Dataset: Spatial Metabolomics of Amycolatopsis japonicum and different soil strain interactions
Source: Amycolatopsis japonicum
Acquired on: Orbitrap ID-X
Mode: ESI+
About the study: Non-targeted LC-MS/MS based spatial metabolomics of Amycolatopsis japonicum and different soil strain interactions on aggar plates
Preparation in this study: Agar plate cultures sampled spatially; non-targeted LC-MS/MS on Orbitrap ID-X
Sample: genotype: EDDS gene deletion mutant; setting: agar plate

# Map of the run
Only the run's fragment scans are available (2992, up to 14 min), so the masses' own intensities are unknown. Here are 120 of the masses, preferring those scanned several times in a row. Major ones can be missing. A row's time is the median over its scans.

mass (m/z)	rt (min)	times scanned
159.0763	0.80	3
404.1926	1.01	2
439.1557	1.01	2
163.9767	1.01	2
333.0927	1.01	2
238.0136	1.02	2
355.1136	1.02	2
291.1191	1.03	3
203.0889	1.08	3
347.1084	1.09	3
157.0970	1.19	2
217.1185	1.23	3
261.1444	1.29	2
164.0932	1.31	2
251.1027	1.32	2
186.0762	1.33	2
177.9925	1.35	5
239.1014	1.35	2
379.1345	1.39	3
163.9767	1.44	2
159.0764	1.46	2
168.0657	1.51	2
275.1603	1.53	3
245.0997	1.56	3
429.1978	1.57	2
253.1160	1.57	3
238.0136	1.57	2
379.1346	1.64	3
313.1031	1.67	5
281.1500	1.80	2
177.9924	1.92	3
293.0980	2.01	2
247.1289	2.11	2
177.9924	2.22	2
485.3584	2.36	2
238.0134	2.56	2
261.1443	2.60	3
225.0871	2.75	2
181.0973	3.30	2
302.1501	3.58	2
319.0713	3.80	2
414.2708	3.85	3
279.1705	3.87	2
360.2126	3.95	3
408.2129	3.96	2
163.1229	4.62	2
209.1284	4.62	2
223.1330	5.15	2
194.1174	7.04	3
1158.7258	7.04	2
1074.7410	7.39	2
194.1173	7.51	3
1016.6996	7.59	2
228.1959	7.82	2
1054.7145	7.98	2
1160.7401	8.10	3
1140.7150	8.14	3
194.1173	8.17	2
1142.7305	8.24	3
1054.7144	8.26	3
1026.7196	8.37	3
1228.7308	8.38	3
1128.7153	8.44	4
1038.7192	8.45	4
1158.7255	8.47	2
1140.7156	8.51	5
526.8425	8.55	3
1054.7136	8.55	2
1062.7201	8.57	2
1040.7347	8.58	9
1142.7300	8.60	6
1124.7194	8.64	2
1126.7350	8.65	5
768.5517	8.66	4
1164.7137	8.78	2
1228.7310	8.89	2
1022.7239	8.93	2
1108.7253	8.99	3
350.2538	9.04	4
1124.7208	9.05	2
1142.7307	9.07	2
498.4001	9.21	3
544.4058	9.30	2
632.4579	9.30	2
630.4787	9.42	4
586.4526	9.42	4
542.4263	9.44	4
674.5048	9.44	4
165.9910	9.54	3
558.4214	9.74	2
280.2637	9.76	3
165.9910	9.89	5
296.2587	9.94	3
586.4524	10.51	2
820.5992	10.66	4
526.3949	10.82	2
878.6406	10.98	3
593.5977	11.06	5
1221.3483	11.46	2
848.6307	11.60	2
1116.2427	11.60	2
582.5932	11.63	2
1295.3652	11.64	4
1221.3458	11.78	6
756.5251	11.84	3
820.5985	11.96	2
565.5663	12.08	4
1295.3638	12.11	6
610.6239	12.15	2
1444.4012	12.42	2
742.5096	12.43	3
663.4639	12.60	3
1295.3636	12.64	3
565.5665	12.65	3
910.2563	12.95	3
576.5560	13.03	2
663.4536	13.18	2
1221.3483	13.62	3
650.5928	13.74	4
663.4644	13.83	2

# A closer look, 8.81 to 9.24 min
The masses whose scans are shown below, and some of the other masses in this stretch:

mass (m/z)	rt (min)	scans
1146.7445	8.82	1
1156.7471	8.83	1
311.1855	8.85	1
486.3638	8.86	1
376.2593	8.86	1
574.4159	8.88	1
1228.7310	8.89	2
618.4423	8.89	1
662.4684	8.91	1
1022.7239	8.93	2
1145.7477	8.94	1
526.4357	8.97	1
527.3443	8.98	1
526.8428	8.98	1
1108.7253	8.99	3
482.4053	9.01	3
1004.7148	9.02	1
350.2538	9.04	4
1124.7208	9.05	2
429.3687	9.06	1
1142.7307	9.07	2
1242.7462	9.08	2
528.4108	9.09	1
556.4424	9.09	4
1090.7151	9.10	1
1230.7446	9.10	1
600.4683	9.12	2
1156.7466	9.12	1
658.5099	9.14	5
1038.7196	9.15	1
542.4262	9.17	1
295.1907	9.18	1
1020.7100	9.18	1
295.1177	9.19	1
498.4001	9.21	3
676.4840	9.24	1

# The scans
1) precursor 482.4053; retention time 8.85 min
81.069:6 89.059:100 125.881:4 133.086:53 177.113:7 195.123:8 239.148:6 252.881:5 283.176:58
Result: C25H56NO7+; most likely C25H52O7 as [M+NH4]+. No structure assigned. Class: Organooxygen compounds.
Peak assignments: 81.069: C6H9+; 239.148: C10H23O6+
Ranked candidates for C25H52O7 [M+NH4]+: 0.28 CCCCCCCCCCCCCOCCOCCOCCOCCOCCOCCO; 0.06 CCCCCCCCCCCC(C)OCCOCCOCCOCCOCCOCCO (in silico); 0.66 something else

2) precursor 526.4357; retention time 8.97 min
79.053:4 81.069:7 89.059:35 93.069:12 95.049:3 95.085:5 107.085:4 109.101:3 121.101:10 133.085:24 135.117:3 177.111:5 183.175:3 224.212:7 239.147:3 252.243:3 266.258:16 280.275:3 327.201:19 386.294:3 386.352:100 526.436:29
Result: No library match. No confident formula. Fragments with one fitting formula: 133.085 C6H13O3+, 121.101 C9H13+, 93.069 C7H9+, 89.059 C4H9O2+, 81.069 C6H9+.

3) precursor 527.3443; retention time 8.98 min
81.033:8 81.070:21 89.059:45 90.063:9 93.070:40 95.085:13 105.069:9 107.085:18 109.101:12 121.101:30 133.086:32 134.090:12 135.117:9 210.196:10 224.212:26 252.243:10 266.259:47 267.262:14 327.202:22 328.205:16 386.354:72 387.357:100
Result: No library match. No confident formula. Fragments with one fitting formula: 135.117 C10H15+, 133.086 C6H13O3+, 121.101 C9H13+, 109.101 C8H13+, 107.085 C8H11+, 105.069 C8H9+, 95.085 C7H11+, 93.070 C7H9+, 89.059 C4H9O2+, 81.070 C6H9+, 81.033 C5H5O+.

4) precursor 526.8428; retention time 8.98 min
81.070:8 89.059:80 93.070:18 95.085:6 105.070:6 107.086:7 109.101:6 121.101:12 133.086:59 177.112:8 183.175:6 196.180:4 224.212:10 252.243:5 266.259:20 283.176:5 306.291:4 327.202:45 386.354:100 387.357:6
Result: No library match. No confident formula. Fragments with one fitting formula: 133.086 C6H13O3+, 121.101 C9H13+, 109.101 C8H13+, 107.086 C8H11+, 105.070 C8H9+, 95.085 C7H11+, 93.070 C7H9+, 89.059 C4H9O2+, 81.070 C6H9+.

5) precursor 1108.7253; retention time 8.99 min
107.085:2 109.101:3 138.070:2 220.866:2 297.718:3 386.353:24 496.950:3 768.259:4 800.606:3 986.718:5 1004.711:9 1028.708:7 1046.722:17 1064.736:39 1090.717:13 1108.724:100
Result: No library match. No confident formula. Losses from the precursor: CO2 to 1064.736. Fragments with one fitting formula: 109.101 C8H13+, 107.085 C8H11+.

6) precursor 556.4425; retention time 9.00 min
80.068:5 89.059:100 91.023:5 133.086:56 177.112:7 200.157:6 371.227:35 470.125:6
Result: [M+NH4]+ of C28H58O9; probably Octaethylene glycol monododecyl ether, CCCCCCCCCCCCOCCOCCOCCOCCOCCOCCOCCOCCO or a near isomer. Class: Organooxygen compounds.
Peak assignments: 89.059: C4H9O2+; 133.086: C6H13O3+; 177.112: C8H17O4+; 371.227: C16H35O9+

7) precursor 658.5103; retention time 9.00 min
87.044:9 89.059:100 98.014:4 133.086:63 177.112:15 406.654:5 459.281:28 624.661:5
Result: C33H72NO11+; most likely C33H68O11 as [M+NH4]+. No structure assigned. Class: Organooxygen compounds.
Peak assignments: 87.044: C4H7O2+; 89.059: C4H9O2+; 133.086: C6H13O3+; 177.112: C8H17O4+
Ranked candidates for C33H68O11 [M+NH4]+: 0.23 C13-Alcohol-10-ethoxylate, CCCCCCCCCCCCCOCCOCCOCCOCCOCCOCCOCCOCCOCCOCCO; 0.20 CCCCCCCCCCCC(C)OCCOCCOCCOCCOCCOCCOCCOCCOCCOCCO; 0.05 CC(C)CCCCCCCCCCOCCOCCOCCOCCOCCOCCOCCOCCOCCOCCO; 0.52 something else

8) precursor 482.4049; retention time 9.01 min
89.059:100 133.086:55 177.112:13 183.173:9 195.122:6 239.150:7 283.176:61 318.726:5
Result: C25H56NO7+; most likely C25H52O7 as [M+NH4]+. No structure assigned. Class: Organooxygen compounds.
Peak assignments: 183.173: C12H23O+; 195.122: C8H19O5+
Ranked candidates for C25H52O7 [M+NH4]+: 0.27 CCCCCCCCCCCCCOCCOCCOCCOCCOCCOCCO; 0.08 CCCCCCCCCCCC(C)OCCOCCOCCOCCOCCOCCO (in silico); 0.65 something else

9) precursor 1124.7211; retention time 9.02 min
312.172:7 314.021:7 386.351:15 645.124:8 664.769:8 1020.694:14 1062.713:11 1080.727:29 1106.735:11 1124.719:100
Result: Best ion formula, uncertain: C59H102N3O17+.
Peak assignments: 312.172: C20H24O3+•; 386.351: C25H44N3+; 1080.727: C58H102N3O15+ loss of CO2; 1124.719: C59H102N3O17+ (precursor)

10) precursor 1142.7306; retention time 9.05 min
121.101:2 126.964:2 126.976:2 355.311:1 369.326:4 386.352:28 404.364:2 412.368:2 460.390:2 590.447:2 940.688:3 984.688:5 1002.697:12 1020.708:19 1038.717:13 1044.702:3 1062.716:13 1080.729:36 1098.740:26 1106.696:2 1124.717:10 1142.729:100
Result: Tentatively Niphimycin, CNC(=N)NCCCC=CCCCC(C)CC(C)C1OC(=O)C(C)C(O)C=CC(C)C(O)CC(O)C(C)C(O)CCC(C)C(O)CC2(O)OC(CC(OC(=O)CC(=O)O)CC(O)CC(O)C(C)C(O)C=CC=CC1C)CC(O)C2O or a related isomer (C59H103N3O18, [M+H]+). Class: Macrolides and analogues.
Peak assignments: 121.101: C9H13+; 369.326: C25H41N2+; 386.352: C25H44N3+; 412.368: C27H46N3+; 1002.697: C56H96N3O12+; 1020.708: C56H98N3O13+; 1038.717: C56H100N3O14+; 1062.716: C58H100N3O14+ loss of CH4O4; 1080.729: C58H102N3O15+ loss of CH2O3; 1098.740: C58H104N3O16+ loss of CO2; 1124.717: C59H102N3O17+ loss of H2O; 1142.729: C59H104N3O18+ (precursor)
Ranked candidates for C59H103N3O18 [M+H]+: 0.24 Niphimycin, CNC(=N)NCCCC=CCCCC(C)CC(C)C1OC(=O)C(C)C(O)C=CC(C)C(O)CC(O)C(C)C(O)CCC(C)C(O)CC2(O)OC(CC(OC(=O)CC(=O)O)CC(O)CC(O)C(C)C(O)C=CC=CC1C)CC(O)C2O; 0.19 Scopafungin, CC(CCCC=CCCCN(C)C(=N)N)CC(C)C1OC(=O)C(C)C(O)C=CC(C)C(O)C(C)C(O)C(C)C(O)CCCC(O)CC2(O)OC(CC(OC(=O)CC(=O)O)CC(O)CC(O)C(C)C(O)C=CC=CC1C)CC(O)C2O; 0.13 niphimycin C, CN=C(N)NCCCC=CCCCC(C)CC(C)C1OC(=O)C(C)C(O)C=CC(C)C(O)CC(O)C(C)C(O)CCC(C)C(O)CC2(O)OC(CC(O)CC(OC(=O)CC(=O)O)CC(O)C(C)C(O)C=CC=CC1C)CC(O)C2O; 0.44 something else

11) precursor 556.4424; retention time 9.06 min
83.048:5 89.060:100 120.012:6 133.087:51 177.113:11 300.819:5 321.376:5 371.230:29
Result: Tentatively Octaethylene glycol monododecyl ether, CCCCCCCCCCCCOCCOCCOCCOCCOCCOCCOCCOCCO or a related isomer (C28H58O9, [M+NH4]+). This scan alone may not settle the call.
Peak assignments: 83.048: C5H7O+; 89.060: C4H9O2+; 177.113: C8H17O4+

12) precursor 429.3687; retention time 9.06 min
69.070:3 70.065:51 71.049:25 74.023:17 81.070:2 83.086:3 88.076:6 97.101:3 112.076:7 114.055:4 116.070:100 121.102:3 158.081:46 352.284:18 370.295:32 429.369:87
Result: Best ion formula, uncertain: C24H49N2O4+. Class: Carboxylic acids and derivatives.
Peak assignments: 70.065: C4H8N+; 71.049: C4H7O+; 74.023: C2H4NO2+; 88.076: C4H10NO+; 112.076: C6H10NO+; 116.070: C5H10NO2+; 158.081: C7H12NO3+; 352.284: C21H38NO3+; 370.295: C21H40NO4+ loss of C3H9N; 429.369: C24H49N2O4+ (precursor)

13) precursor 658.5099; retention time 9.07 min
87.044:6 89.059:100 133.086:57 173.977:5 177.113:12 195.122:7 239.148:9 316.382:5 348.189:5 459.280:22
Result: C33H72NO11+; most likely C33H68O11 as [M+NH4]+. No structure assigned. Class: Organooxygen compounds.
Peak assignments: 87.044: C4H7O2+; 89.059: C4H9O2+; 133.086: C6H13O3+; 177.113: C8H17O4+; 195.122: C8H19O5+; 239.148: C10H23O6+; 459.280: C20H43O11+
Ranked candidates for C33H68O11 [M+NH4]+: 0.23 C13-Alcohol-10-ethoxylate, CCCCCCCCCCCCCOCCOCCOCCOCCOCCOCCOCCOCCOCCOCCO; 0.20 CCCCCCCCCCCC(C)OCCOCCOCCOCCOCCOCCOCCOCCOCCOCCO; 0.05 CC(C)CCCCCCCCCCOCCOCCOCCOCCOCCOCCOCCOCCOCCOCCO; 0.52 something else

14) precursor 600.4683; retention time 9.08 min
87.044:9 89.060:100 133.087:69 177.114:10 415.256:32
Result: [M+NH4]+ of C30H62O10; probably Polidocanol, CCCCCCCCCCCCOCCOCCOCCOCCOCCOCCOCCOCCOCCO or a near isomer. Class: Organooxygen compounds.
Peak assignments: 87.044: C4H7O2+; 89.060: C4H9O2+; 177.114: C11H15NO+•

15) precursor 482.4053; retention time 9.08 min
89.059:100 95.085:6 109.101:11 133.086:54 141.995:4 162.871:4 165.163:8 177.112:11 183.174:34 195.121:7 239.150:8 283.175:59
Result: C25H56NO7+; most likely C25H52O7 as [M+NH4]+. No structure assigned. Class: Organooxygen compounds.
Peak assignments: 95.085: C7H11+; 109.101: C8H13+; 165.163: C12H21+; 183.174: C12H23O+; 283.175: C12H27O7+
Ranked candidates for C25H52O7 [M+NH4]+: 0.28 CCCCCCCCCCCCCOCCOCCOCCOCCOCCOCCO; 0.06 CCCCCCCCCCCC(C)OCCOCCOCCOCCOCCOCCO (in silico); 0.66 something else

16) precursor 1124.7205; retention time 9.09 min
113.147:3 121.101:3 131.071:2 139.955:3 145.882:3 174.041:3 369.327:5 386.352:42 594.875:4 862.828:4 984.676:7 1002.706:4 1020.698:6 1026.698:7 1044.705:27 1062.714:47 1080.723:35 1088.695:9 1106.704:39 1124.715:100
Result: C59H102N3O17+; most likely C59H101N3O17 as [M+H]+. No structure assigned.
Peak assignments: 121.101: C9H13+; 131.071: C6H11O3+; 369.327: C25H41N2+; 386.352: C25H44N3+; 984.676: C57H94NO12+; 1020.698: C57H98NO14+; 1026.698: C58H96N3O12+; 1044.705: C58H98N3O13+ loss of CH4O4; 1088.695: C59H98N3O15+ loss of 2 H2O; 1106.704: C59H100N3O16+ loss of H2O; 1124.715: C59H102N3O17+ (precursor)

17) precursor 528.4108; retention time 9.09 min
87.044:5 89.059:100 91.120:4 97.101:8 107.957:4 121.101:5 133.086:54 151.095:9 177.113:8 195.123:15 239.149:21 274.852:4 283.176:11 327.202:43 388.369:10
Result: C26H58NO9+; most likely C26H54O9 as [M+NH4]+. No structure assigned.
Peak assignments: 87.044: C4H7O2+; 89.059: C4H9O2+; 97.101: C7H13+; 121.101: C9H13+; 133.086: C6H13O3+; 151.095: C6H15O4+; 177.113: C8H17O4+; 195.123: C8H19O5+; 239.149: C10H23O6+; 283.176: C15H25NO4+•; 327.202: C14H31O8+
Ranked candidates for C26H54O9 [M+NH4]+: 0.15 CCCCCCCCCCC(O)COCCOCCOCCOCCOCCOCCOCCO; 0.05 OCCCCCCCCCCCCOCCOCCOCCOCCOCCOCCOCCO (in silico); 0.03 CCCCCCCCCCCC(O)OCCOCCOCCOCCOCCOCCOCCO (in silico); 0.77 something else

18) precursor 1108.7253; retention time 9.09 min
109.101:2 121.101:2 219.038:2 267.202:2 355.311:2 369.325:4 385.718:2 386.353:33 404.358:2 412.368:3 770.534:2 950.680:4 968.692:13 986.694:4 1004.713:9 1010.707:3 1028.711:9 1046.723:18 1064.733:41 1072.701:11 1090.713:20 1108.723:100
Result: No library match. No confident formula. Losses from the precursor: H2O to 1090.713, 2 H2O to 1072.701, CO2 to 1064.733. Fragments with one fitting formula: 121.101 C9H13+.

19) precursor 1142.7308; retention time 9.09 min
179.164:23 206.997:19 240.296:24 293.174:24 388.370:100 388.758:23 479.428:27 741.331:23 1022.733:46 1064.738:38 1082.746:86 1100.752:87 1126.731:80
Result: Best ion formula, uncertain: C59H104N3O18+.

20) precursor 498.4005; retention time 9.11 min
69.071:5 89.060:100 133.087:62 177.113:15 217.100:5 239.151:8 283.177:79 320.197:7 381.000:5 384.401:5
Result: Best ion formula, uncertain: C25H56NO8+. This spectrum alone may not be enough to confirm it.

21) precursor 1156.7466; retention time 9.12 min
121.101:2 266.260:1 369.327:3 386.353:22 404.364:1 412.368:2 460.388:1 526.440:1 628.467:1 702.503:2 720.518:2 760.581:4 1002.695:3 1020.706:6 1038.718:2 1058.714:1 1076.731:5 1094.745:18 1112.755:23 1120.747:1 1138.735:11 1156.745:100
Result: C60H106N3O18+; most likely C60H105N3O18 as [M+H]+. No structure assigned. Class: Macrolides and analogues.
Peak assignments: 121.101: C9H13+; 369.327: C25H41N2+; 386.353: C25H44N3+; 404.364: C25H46N3O+; 412.368: C27H46N3+; 460.388: C28H50N3O2+; 702.503: C40H68N3O7+; 760.581: C44H78N3O7+; 1020.706: C56H98N3O13+; 1038.718: C56H100N3O14+; 1076.731: C59H102N3O14+ loss of CH4O4; 1094.745: C59H104N3O15+ loss of CH2O3; 1112.755: C59H106N3O16+ loss of CO2; 1138.735: C60H104N3O17+ loss of H2O; 1156.745: C60H106N3O18+ (precursor)

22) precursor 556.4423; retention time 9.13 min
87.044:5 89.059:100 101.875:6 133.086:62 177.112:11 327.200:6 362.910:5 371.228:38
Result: [M+NH4]+ of C28H58O9; probably Octaethylene glycol monododecyl ether, CCCCCCCCCCCCOCCOCCOCCOCCOCCOCCOCCOCCO or a near isomer. Class: Organooxygen compounds.
Peak assignments: 87.044: C4H7O2+; 89.059: C4H9O2+; 133.086: C6H13O3+; 177.112: C8H17O4+; 327.200: C14H31O8+; 371.228: C16H35O9+

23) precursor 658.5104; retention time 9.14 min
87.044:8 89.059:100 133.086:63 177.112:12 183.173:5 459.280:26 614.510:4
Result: C33H72NO11+; most likely C33H68O11 as [M+NH4]+. No structure assigned. Class: Organooxygen compounds.
Peak assignments: 87.044: C4H7O2+; 89.059: C4H9O2+; 133.086: C6H13O3+; 177.112: C8H17O4+; 183.173: C12H23O+; 459.280: C20H43O11+
Ranked candidates for C33H68O11 [M+NH4]+: 0.23 C13-Alcohol-10-ethoxylate, CCCCCCCCCCCCCOCCOCCOCCOCCOCCOCCOCCOCCOCCOCCO; 0.20 CCCCCCCCCCCC(C)OCCOCCOCCOCCOCCOCCOCCOCCOCCOCCO; 0.05 CC(C)CCCCCCCCCCOCCOCCOCCOCCOCCOCCOCCOCCOCCOCCO; 0.52 something else

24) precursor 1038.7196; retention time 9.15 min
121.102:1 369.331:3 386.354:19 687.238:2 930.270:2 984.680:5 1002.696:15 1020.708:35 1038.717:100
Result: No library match. No confident formula. Losses from the precursor: H2O to 1020.708, 2 H2O to 1002.696.

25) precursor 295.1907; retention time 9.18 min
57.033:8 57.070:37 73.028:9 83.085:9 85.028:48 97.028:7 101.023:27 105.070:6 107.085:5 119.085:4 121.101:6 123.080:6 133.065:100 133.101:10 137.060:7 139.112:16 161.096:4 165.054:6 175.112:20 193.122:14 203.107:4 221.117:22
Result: Ion formula C17H27O4+; adduct and structure open.
Peak assignments: 57.033: C3H5O+; 57.070: C4H9+; 73.028: C3H5O2+; 83.085: C6H11+; 85.028: C4H5O2+; 97.028: C5H5O2+; 101.023: C4H5O3+; 105.070: C8H9+; 107.085: C8H11+; 119.085: C9H11+; 121.101: C9H13+; 123.080: C8H11O+; 133.065: C9H9O+; 133.101: C10H13+; 137.060: C8H9O2+; 139.112: C9H15O+; 161.096: C11H13O+; 165.054: C9H9O3+; 175.112: C12H15O+; 193.122: C12H17O2+; 221.117: C13H17O3+ loss of C4H10O

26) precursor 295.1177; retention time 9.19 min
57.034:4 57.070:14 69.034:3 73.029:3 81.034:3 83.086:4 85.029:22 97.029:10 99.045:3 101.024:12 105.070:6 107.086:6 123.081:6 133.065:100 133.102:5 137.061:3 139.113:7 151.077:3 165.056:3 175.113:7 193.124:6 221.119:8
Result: Best ion formula, uncertain: C15H19O6+. May be an in-source fragment.
Peak assignments: 57.070: C4H9+; 85.029: C4H5O2+; 97.029: C5H5O2+; 101.024: C4H5O3+; 105.070: C8H9+; 107.086: C8H11+; 123.081: C8H11O+; 133.065: C9H9O+

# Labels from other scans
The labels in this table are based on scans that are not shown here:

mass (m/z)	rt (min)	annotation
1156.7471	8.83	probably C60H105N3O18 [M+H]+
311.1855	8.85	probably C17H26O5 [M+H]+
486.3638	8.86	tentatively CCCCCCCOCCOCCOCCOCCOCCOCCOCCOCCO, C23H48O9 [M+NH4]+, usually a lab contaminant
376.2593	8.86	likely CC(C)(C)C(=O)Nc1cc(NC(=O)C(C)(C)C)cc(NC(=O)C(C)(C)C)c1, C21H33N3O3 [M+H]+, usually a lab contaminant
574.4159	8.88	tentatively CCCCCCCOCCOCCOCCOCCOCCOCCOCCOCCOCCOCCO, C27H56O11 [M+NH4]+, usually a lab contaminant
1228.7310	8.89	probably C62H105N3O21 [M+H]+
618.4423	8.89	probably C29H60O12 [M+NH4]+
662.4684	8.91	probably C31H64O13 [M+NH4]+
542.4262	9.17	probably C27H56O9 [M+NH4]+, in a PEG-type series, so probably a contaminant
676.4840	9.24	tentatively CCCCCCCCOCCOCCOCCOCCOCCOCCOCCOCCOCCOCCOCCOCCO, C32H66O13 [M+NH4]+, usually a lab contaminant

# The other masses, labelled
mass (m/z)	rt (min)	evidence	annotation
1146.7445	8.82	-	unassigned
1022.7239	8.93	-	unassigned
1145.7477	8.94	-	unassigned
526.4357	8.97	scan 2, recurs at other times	unassigned (perhaps background, or a peak's tail)
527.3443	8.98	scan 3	unassigned
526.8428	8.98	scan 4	unassigned
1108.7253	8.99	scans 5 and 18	unassigned
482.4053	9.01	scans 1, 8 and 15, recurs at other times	probably C25H52O7 [M+NH4]+ (perhaps background, or a peak's tail)
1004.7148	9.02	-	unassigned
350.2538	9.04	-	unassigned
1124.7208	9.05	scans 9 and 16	probably C59H101N3O17 [M+H]+
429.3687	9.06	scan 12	tentatively C24H49N2O4+
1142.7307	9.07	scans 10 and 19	tentatively Niphimycin or an isomer, C59H103N3O18 [M+H]+
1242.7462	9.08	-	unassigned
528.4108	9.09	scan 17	probably C26H54O9 [M+NH4]+
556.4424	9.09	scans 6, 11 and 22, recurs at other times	likely Octaethylene glycol monododecyl ether or an isomer, C28H58O9 [M+NH4]+, usually a lab contaminant (perhaps background, or a peak's tail)
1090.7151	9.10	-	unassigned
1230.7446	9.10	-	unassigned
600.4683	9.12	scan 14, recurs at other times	likely Polidocanol or an isomer, C30H62O10 [M+NH4]+, usually a lab contaminant (perhaps background, or a peak's tail)
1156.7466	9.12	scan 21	probably C60H105N3O18 [M+H]+
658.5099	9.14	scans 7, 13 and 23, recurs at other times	probably C33H68O11 [M+NH4]+ (perhaps background, or a peak's tail)
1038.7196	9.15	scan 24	unassigned
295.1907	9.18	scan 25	C17H27O4+
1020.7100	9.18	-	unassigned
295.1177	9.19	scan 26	tentatively C15H19O6+
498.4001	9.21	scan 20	tentatively C25H56NO8+, in a PEG-type series, so probably a contaminant